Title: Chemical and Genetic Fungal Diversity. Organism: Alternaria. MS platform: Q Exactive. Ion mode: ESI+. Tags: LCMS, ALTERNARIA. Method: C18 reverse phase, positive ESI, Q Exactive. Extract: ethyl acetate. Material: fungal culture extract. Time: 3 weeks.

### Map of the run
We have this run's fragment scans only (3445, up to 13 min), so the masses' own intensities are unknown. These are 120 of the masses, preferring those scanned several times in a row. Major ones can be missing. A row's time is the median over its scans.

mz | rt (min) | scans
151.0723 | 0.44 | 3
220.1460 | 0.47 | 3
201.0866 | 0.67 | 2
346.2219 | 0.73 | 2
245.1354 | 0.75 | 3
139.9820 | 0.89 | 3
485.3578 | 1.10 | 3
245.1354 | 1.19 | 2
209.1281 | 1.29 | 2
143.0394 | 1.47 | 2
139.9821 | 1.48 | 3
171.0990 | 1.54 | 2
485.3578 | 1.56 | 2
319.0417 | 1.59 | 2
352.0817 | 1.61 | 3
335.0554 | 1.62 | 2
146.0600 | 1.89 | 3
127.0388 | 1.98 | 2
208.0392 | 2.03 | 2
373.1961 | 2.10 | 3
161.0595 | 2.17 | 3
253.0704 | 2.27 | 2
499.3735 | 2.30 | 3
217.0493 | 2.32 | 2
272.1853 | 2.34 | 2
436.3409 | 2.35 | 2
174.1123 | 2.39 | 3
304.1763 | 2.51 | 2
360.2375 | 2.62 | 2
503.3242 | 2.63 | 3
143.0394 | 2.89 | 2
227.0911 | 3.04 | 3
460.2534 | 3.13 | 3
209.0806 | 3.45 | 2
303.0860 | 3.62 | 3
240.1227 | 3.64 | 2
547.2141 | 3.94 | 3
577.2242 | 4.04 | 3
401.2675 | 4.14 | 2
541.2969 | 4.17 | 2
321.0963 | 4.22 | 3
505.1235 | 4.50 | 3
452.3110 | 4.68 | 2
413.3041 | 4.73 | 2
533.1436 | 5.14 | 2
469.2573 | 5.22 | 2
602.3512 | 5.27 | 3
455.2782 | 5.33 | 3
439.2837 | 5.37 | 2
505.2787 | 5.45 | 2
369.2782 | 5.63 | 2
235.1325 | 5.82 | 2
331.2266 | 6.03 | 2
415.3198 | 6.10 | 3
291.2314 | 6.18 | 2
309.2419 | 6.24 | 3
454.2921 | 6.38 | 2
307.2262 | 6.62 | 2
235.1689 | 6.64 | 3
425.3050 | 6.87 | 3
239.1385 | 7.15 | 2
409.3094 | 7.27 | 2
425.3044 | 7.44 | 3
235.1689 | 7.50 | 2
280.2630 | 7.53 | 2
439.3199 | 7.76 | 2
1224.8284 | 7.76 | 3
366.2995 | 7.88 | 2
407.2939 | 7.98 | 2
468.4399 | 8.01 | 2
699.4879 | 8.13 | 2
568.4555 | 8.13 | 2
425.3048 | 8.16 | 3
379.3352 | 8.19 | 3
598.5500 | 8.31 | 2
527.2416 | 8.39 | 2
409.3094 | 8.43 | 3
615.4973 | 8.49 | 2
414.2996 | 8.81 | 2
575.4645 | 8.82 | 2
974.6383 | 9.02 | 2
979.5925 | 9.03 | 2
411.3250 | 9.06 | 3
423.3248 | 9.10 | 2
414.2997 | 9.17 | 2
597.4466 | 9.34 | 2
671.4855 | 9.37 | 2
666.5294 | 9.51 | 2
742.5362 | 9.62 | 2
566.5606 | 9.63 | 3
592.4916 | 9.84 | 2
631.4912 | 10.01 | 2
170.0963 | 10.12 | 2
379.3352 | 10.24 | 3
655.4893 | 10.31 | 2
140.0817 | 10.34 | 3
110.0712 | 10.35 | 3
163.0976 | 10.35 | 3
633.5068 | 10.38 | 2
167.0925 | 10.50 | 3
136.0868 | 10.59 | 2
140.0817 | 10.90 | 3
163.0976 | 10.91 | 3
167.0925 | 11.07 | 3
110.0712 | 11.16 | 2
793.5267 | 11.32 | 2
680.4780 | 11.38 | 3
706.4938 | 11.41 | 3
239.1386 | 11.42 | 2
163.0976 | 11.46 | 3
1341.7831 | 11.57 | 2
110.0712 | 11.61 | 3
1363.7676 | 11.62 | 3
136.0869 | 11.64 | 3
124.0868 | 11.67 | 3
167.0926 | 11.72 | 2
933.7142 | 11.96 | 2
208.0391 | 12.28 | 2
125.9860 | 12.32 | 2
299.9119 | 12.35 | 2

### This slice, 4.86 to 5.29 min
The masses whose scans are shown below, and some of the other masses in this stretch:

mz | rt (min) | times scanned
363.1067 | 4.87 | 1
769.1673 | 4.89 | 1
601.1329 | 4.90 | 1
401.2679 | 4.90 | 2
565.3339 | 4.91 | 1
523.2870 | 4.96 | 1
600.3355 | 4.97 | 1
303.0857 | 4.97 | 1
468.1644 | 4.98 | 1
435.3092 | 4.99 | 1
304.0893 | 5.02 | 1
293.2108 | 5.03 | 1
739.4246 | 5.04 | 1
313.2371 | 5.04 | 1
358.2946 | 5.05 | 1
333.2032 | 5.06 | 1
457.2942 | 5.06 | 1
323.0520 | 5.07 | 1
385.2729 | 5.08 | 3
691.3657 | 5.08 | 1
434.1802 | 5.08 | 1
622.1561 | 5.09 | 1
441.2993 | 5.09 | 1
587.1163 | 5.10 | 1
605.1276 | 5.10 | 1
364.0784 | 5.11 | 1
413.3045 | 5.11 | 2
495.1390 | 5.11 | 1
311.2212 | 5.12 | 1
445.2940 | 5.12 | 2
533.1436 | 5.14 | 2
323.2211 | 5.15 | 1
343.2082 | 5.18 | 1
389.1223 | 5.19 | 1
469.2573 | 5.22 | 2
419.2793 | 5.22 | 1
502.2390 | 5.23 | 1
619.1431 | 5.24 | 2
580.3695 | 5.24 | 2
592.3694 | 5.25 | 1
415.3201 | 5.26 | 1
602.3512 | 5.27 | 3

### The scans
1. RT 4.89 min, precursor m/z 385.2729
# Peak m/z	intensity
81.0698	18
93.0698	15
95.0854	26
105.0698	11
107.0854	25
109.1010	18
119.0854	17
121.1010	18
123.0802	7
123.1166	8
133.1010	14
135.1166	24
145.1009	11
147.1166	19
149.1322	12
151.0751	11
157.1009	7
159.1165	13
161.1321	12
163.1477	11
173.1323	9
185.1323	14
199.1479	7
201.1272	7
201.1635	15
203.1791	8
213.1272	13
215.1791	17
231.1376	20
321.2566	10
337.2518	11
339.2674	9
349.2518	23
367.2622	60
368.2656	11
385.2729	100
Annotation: Composition C25H37O3+; not identified further. Estimated probability 1.00.
Peak formulas, by exact mass:
385.2729 = C25H37O3+ (precursor)
367.2622 = C25H35O2+ loss of H2O
349.2518 = C25H33O+ loss of 2 H2O
339.2674 = C24H35O+ loss of CH2O2
337.2518 = C24H33O+ loss of CH4O2
321.2566 = C24H33+ loss of CH2O2 + H2O
231.1376 = C15H19O2+
215.1791 = C16H23+
213.1272 = C15H17O+
203.1791 = C15H23+
201.1635 = C15H21+
201.1272 = C14H17O+
199.1479 = C15H19+
185.1323 = C14H17+
173.1323 = C13H17+
163.1477 = C12H19+
161.1321 = C12H17+
159.1165 = C12H15+
157.1009 = C12H13+
151.0751 = C9H11O2+
149.1322 = C11H17+
147.1166 = C11H15+
145.1009 = C11H13+
135.1166 = C10H15+
133.1010 = C10H13+
123.1166 = C9H15+
123.0802 = C8H11O+
119.0854 = C9H11+
109.1010 = C8H13+
107.0854 = C8H11+
105.0698 = C8H9+
95.0854 = C7H11+
93.0698 = C7H9+
81.0698 = C6H9+

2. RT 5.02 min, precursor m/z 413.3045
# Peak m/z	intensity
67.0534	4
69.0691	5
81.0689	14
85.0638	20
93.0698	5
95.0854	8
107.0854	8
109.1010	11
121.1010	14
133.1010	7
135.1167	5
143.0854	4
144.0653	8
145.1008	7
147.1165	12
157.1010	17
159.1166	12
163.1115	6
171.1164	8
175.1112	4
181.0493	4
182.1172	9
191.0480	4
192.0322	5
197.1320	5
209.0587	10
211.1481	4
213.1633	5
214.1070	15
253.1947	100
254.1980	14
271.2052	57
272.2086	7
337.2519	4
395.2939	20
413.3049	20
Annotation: Composition C27H41O3+; not identified further. Estimated probability 0.99. Class: Steroids and steroid derivatives.
Peak formulas, by exact mass:
413.3049 = C27H41O3+ (precursor)
395.2939 = C27H39O2+ loss of H2O
337.2519 = C24H33O+ loss of C3H8O2
271.2052 = C19H27O+
253.1947 = C19H25+
213.1633 = C16H21+
211.1481 = C16H19+
197.1320 = C15H17+
175.1112 = C12H15O+
171.1164 = C13H15+
163.1115 = C11H15O+
159.1166 = C12H15+
157.1010 = C12H13+
147.1165 = C11H15+
145.1008 = C11H13+
143.0854 = C11H11+
135.1167 = C10H15+
133.1010 = C10H13+
109.1010 = C8H13+
107.0854 = C8H11+
95.0854 = C7H11+
93.0698 = C7H9+
85.0638 = C5H9O+
81.0689 = C6H9+
69.0691 = C5H9+
67.0534 = C5H7+

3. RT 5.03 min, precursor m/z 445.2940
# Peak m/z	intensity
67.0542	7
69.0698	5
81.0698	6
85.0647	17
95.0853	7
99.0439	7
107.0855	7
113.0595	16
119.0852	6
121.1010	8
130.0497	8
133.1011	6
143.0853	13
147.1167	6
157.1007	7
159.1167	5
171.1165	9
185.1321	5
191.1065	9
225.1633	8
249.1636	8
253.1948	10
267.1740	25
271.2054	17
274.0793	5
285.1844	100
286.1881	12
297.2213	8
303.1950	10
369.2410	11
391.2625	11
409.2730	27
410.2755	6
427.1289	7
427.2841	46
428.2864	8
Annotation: Composition C27H41O5+; not identified further. Estimated probability 1.00. Class: Steroids and steroid derivatives.
Peak formulas, by exact mass:
427.2841 = C27H39O4+ loss of H2O
409.2730 = C27H37O3+ loss of 2 H2O
391.2625 = C27H35O2+ loss of 3 H2O
369.2410 = C24H33O3+ loss of C3H8O2
303.1950 = C19H27O3+
297.2213 = C21H29O+
285.1844 = C19H25O2+
271.2054 = C19H27O+
267.1740 = C19H23O+
253.1948 = C19H25+
225.1633 = C17H21+
191.1065 = C12H15O2+
185.1321 = C14H17+
171.1165 = C13H15+
159.1167 = C12H15+
157.1007 = C12H13+
147.1167 = C11H15+
143.0853 = C11H11+
133.1011 = C10H13+
119.0852 = C9H11+
113.0595 = C6H9O2+
107.0855 = C8H11+
99.0439 = C5H7O2+
95.0853 = C7H11+
85.0647 = C5H9O+
81.0698 = C6H9+
69.0698 = C5H9+
67.0542 = C5H7+

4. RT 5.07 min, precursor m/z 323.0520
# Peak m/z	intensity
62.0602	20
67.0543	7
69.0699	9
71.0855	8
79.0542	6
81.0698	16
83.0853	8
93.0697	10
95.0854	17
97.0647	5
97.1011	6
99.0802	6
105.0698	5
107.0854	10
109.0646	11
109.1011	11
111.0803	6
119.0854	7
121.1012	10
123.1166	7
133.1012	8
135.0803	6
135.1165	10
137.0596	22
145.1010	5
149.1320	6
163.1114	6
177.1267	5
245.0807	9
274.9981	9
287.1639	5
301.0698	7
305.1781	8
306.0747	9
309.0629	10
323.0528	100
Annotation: Best ion formula, uncertain: C16H12NaO6+. Another ion of the same compound would help confirm this.

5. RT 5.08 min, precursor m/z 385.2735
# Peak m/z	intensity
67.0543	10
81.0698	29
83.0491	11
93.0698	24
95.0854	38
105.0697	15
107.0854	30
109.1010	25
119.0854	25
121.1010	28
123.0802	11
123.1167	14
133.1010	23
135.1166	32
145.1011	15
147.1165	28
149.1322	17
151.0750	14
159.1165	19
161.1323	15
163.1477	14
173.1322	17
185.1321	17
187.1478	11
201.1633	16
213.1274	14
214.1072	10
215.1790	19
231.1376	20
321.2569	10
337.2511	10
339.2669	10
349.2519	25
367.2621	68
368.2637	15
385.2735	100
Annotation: Composition C25H37O3+; not identified further. Estimated probability 1.00.
Peak formulas, by exact mass:
385.2735 = C25H37O3+ (precursor)
367.2621 = C25H35O2+ loss of H2O
349.2519 = C25H33O+ loss of 2 H2O
339.2669 = C24H35O+ loss of CH2O2
337.2511 = C24H33O+ loss of CH4O2
321.2569 = C24H33+ loss of CH2O2 + H2O
231.1376 = C15H19O2+
215.1790 = C16H23+
213.1274 = C15H17O+
201.1633 = C15H21+
187.1478 = C14H19+
185.1321 = C14H17+
173.1322 = C13H17+
163.1477 = C12H19+
161.1323 = C12H17+
159.1165 = C12H15+
151.0750 = C9H11O2+
149.1322 = C11H17+
147.1165 = C11H15+
145.1011 = C11H13+
135.1166 = C10H15+
133.1010 = C10H13+
123.1167 = C9H15+
123.0802 = C8H11O+
119.0854 = C9H11+
109.1010 = C8H13+
107.0854 = C8H11+
105.0697 = C8H9+
95.0854 = C7H11+
93.0698 = C7H9+
83.0491 = C5H7O+
81.0698 = C6H9+
67.0543 = C5H7+

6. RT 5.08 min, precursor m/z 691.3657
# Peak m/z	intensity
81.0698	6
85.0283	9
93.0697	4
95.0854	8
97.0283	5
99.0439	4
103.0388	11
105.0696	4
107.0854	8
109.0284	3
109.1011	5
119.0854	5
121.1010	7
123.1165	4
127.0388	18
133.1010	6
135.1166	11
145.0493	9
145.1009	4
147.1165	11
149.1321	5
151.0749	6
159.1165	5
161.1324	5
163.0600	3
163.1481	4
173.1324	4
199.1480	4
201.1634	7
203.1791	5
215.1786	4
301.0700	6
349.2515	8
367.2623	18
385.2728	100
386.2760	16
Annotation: Neutral losses: C12H20O10 to 367.2623. Low-mass fragments fit 159.1165 C12H15+, 147.1165 C11H15+, 145.0493 C6H9O4+, 135.1166 C10H15+, 133.1010 C10H13+, 127.0388 C6H7O3+, 119.0854 C9H11+, 109.1011 C8H13+, 107.0854 C8H11+, 103.0388 C4H7O3+, 95.0854 C7H11+, 85.0283 C4H5O2+, 81.0698 C6H9+. Tentative formulas, best first: C37H55O12+ 0.22.

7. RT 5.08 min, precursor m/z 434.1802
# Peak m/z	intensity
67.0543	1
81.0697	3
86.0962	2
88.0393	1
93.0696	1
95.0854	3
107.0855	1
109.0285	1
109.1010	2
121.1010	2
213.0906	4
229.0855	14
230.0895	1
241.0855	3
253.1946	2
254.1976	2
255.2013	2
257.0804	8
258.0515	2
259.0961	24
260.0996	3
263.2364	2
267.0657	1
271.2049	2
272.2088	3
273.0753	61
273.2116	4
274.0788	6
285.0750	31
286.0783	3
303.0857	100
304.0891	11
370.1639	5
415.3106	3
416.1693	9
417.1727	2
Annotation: Composition C22H28NO8+; not identified further. Estimated probability 0.99.
Peak formulas, by exact mass:
416.1693 = C22H26NO7+ loss of H2O
370.1639 = C21H24NO5+ loss of CH2O2 + H2O
303.0857 = C16H15O6+
285.0750 = C16H13O5+
273.0753 = C15H13O5+
259.0961 = C15H15O4+
257.0804 = C15H13O4+
229.0855 = C14H13O3+

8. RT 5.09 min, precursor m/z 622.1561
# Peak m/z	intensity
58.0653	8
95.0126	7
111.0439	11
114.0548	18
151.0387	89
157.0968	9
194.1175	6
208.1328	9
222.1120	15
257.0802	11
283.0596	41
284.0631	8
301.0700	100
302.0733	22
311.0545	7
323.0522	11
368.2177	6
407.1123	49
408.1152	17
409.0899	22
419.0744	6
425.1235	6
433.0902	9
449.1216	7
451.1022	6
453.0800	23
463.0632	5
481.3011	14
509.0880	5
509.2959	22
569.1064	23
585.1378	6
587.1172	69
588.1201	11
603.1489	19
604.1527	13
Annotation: Likely formula C31H24O13 ([M+NH4]+, ion C31H28NO13+). Estimated probability 0.75.
Peak formulas, by exact mass:
587.1172 = C31H23O12+ loss of H2O + NH3
569.1064 = C31H21O11+ loss of 2 H2O + NH3
453.0800 = C23H17O10+
451.1022 = C24H19O9+
449.1216 = C25H21O8+
433.0902 = C24H17O8+
425.1235 = C23H21O8+
419.0744 = C23H15O8+
409.0899 = C22H17O8+
407.1123 = C23H19O7+
311.0545 = C17H11O6+
301.0700 = C16H13O6+
283.0596 = C16H11O5+
257.0802 = C15H13O4+
222.1120 = C12H16NO3+
208.1328 = C12H18NO2+
194.1175 = C11H16NO2+
151.0387 = C8H7O3+
111.0439 = C6H7O2+
95.0126 = C5H3O2+

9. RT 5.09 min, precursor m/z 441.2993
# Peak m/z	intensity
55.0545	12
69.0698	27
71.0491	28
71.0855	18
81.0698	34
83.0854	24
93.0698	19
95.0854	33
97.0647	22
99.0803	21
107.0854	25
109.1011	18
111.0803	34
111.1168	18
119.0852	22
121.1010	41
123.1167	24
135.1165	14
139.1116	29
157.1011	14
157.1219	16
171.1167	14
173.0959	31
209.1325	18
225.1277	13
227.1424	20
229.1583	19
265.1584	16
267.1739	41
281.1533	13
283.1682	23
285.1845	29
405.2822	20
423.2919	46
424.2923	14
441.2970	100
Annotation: Best ion formula, uncertain: C28H41O4+. Estimated probability 0.58.
Peak formulas, by exact mass:
441.2970 = C28H41O4+ (precursor)
285.1845 = C19H25O2+
283.1682 = C19H23O2+
281.1533 = C19H21O2+
267.1739 = C19H23O+
265.1584 = C19H21O+
229.1583 = C16H21O+
227.1424 = C16H19O+
225.1277 = C16H17O+
209.1325 = C16H17+
173.0959 = C12H13O+
171.1167 = C13H15+
157.1219 = C9H17O2+
157.1011 = C12H13+
139.1116 = C9H15O+
135.1165 = C10H15+
123.1167 = C9H15+
119.0852 = C9H11+
111.1168 = C8H15+
111.0803 = C7H11O+
109.1011 = C8H13+
107.0854 = C8H11+
99.0803 = C6H11O+
97.0647 = C6H9O+
95.0854 = C7H11+
93.0698 = C7H9+
83.0854 = C6H11+
81.0698 = C6H9+
71.0855 = C5H11+
71.0491 = C4H7O+
69.0698 = C5H9+
55.0545 = C4H7+

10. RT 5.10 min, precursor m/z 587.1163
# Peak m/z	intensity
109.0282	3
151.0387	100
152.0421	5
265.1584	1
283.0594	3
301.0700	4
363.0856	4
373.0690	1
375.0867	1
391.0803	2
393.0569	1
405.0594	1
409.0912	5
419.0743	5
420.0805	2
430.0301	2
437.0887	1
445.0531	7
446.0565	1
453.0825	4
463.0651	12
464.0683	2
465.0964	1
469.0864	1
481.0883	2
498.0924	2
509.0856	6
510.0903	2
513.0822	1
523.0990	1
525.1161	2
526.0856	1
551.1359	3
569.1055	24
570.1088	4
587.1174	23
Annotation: Neutral losses: H2O to 569.1055. Tentative formulas, best first: C30H20N4NaO8+ 0.35; C29H24NaO12+ 0.13.

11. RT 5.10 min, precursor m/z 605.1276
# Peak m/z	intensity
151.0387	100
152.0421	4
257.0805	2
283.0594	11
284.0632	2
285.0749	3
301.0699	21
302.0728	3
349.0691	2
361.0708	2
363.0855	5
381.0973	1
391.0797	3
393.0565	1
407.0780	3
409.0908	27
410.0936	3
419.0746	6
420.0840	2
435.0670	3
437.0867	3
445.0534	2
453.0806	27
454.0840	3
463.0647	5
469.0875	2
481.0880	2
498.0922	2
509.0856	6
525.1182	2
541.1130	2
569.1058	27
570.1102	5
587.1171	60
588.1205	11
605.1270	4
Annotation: Comes out with scan 8, and together they fit one molecule, C31H24O13, as [M+NH4]+ there and [M+H]+ here. That would make the ion C31H25O13+.
Peak formulas, by exact mass:
605.1270 = C31H25O13+ (precursor)
587.1171 = C31H23O12+ loss of H2O
569.1058 = C31H21O11+ loss of 2 H2O
509.0856 = C29H17O9+
463.0647 = C24H15O10+
453.0806 = C23H17O10+
419.0746 = C23H15O8+
409.0908 = C22H17O8+
363.0855 = C21H15O6+
301.0699 = C16H13O6+
283.0594 = C16H11O5+
151.0387 = C8H7O3+

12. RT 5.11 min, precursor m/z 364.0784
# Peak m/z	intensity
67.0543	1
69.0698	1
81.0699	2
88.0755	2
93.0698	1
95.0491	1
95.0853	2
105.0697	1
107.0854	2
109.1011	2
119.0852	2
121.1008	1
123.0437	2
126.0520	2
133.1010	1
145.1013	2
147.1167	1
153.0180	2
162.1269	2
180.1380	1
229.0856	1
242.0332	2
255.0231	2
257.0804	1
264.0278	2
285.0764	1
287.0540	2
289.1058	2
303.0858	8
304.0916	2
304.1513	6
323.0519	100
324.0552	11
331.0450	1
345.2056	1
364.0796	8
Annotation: Best ion formula, uncertain: C18H13F3NO4+. Estimated probability 0.56.
Candidates for C18H12F3NO4 [M+H]+, with the chance of each:
CC(=N)Oc1ccc2cc(-c3ccccc3OC(F)(F)F)c(=O)oc2c1 (15%)
other (85%)
Peak formulas, by exact mass:
364.0796 = C18H13F3NO4+ (precursor)
323.0519 = C16H10F3O4+ loss of C2H3N

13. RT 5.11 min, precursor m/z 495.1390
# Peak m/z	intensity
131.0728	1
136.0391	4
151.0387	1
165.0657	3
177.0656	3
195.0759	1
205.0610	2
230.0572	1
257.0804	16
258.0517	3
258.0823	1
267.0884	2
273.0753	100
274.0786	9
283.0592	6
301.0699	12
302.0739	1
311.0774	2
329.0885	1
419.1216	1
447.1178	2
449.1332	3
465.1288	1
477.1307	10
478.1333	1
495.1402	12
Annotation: Level 4: C25H23N2O9+.
Peak formulas, by exact mass:
495.1402 = C25H23N2O9+ (precursor)
301.0699 = C16H13O6+
283.0592 = C16H11O5+
273.0753 = C15H13O5+
257.0804 = C15H13O4+

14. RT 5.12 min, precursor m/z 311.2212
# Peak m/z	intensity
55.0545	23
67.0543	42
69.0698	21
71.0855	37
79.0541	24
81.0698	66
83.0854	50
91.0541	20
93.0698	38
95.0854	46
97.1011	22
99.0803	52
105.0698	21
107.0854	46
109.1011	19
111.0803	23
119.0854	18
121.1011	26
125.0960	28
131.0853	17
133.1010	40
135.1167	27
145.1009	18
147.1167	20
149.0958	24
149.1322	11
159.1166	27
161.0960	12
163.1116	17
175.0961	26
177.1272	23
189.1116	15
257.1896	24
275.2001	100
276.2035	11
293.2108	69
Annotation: Composition C18H31O4+; not identified further. Estimated probability 1.00.
Peak formulas, by exact mass:
293.2108 = C18H29O3+ loss of H2O
275.2001 = C18H27O2+ loss of 2 H2O
257.1896 = C18H25O+ loss of 3 H2O
189.1116 = C9H17O4+
177.1272 = C12H17O+
175.0961 = C8H15O4+
163.1116 = C11H15O+
161.0960 = C11H13O+
159.1166 = C12H15+
149.1322 = C11H17+
149.0958 = C10H13O+
147.1167 = C11H15+
145.1009 = C11H13+
135.1167 = C10H15+
133.1010 = C10H13+
131.0853 = C10H11+
125.0960 = C8H13O+
119.0854 = C9H11+
111.0803 = C7H11O+
109.1011 = C8H13+
107.0854 = C8H11+
105.0698 = C8H9+
99.0803 = C6H11O+
97.1011 = C7H13+
95.0854 = C7H11+
93.0698 = C7H9+
91.0541 = C7H7+
83.0854 = C6H11+
81.0698 = C6H9+
79.0541 = C6H7+
71.0855 = C5H11+
69.0698 = C5H9+
67.0543 = C5H7+
55.0545 = C4H7+

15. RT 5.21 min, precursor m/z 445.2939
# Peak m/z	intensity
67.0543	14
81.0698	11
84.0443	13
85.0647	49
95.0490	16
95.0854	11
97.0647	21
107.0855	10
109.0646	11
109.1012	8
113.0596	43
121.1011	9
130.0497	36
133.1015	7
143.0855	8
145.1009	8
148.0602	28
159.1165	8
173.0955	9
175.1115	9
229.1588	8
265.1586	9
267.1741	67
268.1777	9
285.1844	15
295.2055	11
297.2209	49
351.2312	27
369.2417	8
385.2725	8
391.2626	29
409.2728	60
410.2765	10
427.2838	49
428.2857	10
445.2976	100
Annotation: Neutral losses: H2O to 427.2838, 2 H2O to 409.2728, 3 H2O to 391.2626, C2H4O2 to 385.2725. Low-mass fragments fit 159.1165 C12H15+, 148.0602 C5H10NO4+, 145.1009 C11H13+, 143.0855 C11H11+, 133.1015 C10H13+, 130.0497 C5H8NO3+, 113.0596 C6H9O2+, 109.1012 C8H13+, 109.0646 C7H9O+, 107.0855 C8H11+, 97.0647 C6H9O+, 95.0854 C7H11+, 95.0490 C6H7O+, 85.0647 C5H9O+, 84.0443 C4H6NO+, 81.0698 C6H9+, 67.0543 C5H7+. Commonly read as 84.0443 (glutamate or glutamine fragment), though other structures fit.

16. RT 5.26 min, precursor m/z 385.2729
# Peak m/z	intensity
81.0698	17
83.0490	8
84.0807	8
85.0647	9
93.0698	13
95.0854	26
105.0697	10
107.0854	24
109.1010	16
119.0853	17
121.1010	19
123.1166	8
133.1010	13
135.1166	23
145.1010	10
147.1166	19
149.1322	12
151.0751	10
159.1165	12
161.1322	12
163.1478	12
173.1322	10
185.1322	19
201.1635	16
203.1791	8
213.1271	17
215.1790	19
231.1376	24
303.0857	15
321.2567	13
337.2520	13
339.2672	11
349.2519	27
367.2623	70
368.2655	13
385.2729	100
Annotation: Level 4: C25H37O3+.
Peak formulas, by exact mass:
385.2729 = C25H37O3+ (precursor)
367.2623 = C25H35O2+ loss of H2O
349.2519 = C25H33O+ loss of 2 H2O
339.2672 = C24H35O+ loss of CH2O2
337.2520 = C24H33O+ loss of CH4O2
321.2567 = C24H33+ loss of CH2O2 + H2O
231.1376 = C15H19O2+
215.1790 = C16H23+
213.1271 = C15H17O+
203.1791 = C15H23+
201.1635 = C15H21+
185.1322 = C14H17+
173.1322 = C13H17+
163.1478 = C12H19+
161.1322 = C12H17+
159.1165 = C12H15+
151.0751 = C9H11O2+
149.1322 = C11H17+
147.1166 = C11H15+
145.1010 = C11H13+
135.1166 = C10H15+
133.1010 = C10H13+
123.1166 = C9H15+
119.0853 = C9H11+
109.1010 = C8H13+
107.0854 = C8H11+
105.0697 = C8H9+
95.0854 = C7H11+
93.0698 = C7H9+
85.0647 = C5H9O+
83.0490 = C5H7O+
81.0698 = C6H9+

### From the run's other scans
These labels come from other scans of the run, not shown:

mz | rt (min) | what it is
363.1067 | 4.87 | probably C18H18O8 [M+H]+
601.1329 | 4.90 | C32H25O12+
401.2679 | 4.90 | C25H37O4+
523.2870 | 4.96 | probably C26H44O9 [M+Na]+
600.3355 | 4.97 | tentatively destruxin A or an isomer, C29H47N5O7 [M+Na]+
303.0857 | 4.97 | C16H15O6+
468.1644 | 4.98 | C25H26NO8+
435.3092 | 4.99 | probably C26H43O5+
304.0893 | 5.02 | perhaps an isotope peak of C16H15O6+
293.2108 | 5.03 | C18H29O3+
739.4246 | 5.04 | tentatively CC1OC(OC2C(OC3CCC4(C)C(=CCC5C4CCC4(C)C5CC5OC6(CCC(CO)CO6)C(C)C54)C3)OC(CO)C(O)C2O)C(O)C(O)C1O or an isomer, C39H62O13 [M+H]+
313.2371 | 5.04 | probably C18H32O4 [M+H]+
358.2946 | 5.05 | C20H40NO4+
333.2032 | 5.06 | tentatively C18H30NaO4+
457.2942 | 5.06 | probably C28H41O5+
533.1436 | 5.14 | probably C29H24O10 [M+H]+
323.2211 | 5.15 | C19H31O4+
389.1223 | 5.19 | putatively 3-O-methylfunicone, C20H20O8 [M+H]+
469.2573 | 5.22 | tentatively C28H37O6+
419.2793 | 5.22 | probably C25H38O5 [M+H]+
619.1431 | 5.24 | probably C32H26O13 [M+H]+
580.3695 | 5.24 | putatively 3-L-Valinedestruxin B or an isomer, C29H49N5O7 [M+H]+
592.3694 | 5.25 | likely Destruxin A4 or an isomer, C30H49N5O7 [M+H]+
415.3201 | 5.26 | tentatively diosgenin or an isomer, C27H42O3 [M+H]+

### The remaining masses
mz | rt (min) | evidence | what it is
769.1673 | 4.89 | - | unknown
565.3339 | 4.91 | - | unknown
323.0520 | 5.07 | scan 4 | tentatively C16H12NaO6+
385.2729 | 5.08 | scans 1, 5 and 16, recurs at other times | C25H37O3+ (perhaps background, or a peak's tail)
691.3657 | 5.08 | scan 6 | unknown
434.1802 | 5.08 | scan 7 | C22H28NO8+
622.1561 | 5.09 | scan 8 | probably C31H24O13 [M+NH4]+
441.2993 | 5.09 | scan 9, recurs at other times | tentatively C28H41O4+ (perhaps background, or a peak's tail)
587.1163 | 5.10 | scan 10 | unknown
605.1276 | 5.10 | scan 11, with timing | probably [M+H]+ of the molecule that gives 622.1561 (C31H24O13)
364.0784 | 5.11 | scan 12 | tentatively C18H13F3NO4+
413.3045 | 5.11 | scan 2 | C27H41O3+
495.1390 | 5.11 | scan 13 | C25H23N2O9+
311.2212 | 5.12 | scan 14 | C18H31O4+
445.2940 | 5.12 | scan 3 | C27H41O5+
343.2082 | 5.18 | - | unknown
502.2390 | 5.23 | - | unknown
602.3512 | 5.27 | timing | probably [M+Na]+ of the molecule that gives 580.3695 (putatively 3-L-Valinedestruxin B or an isomer)

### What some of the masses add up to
- At 5.09 min, 2 masses probably come from one molecule, C31H24O13: 622.1561 [M+NH4]+ and 605.1276 [M+H]+.
- At 5.24 min, 2 masses probably come from one molecule, putatively 3-L-Valinedestruxin B or an isomer (C29H49N5O7): 580.3695 [M+H]+ and 602.3512 [M+Na]+.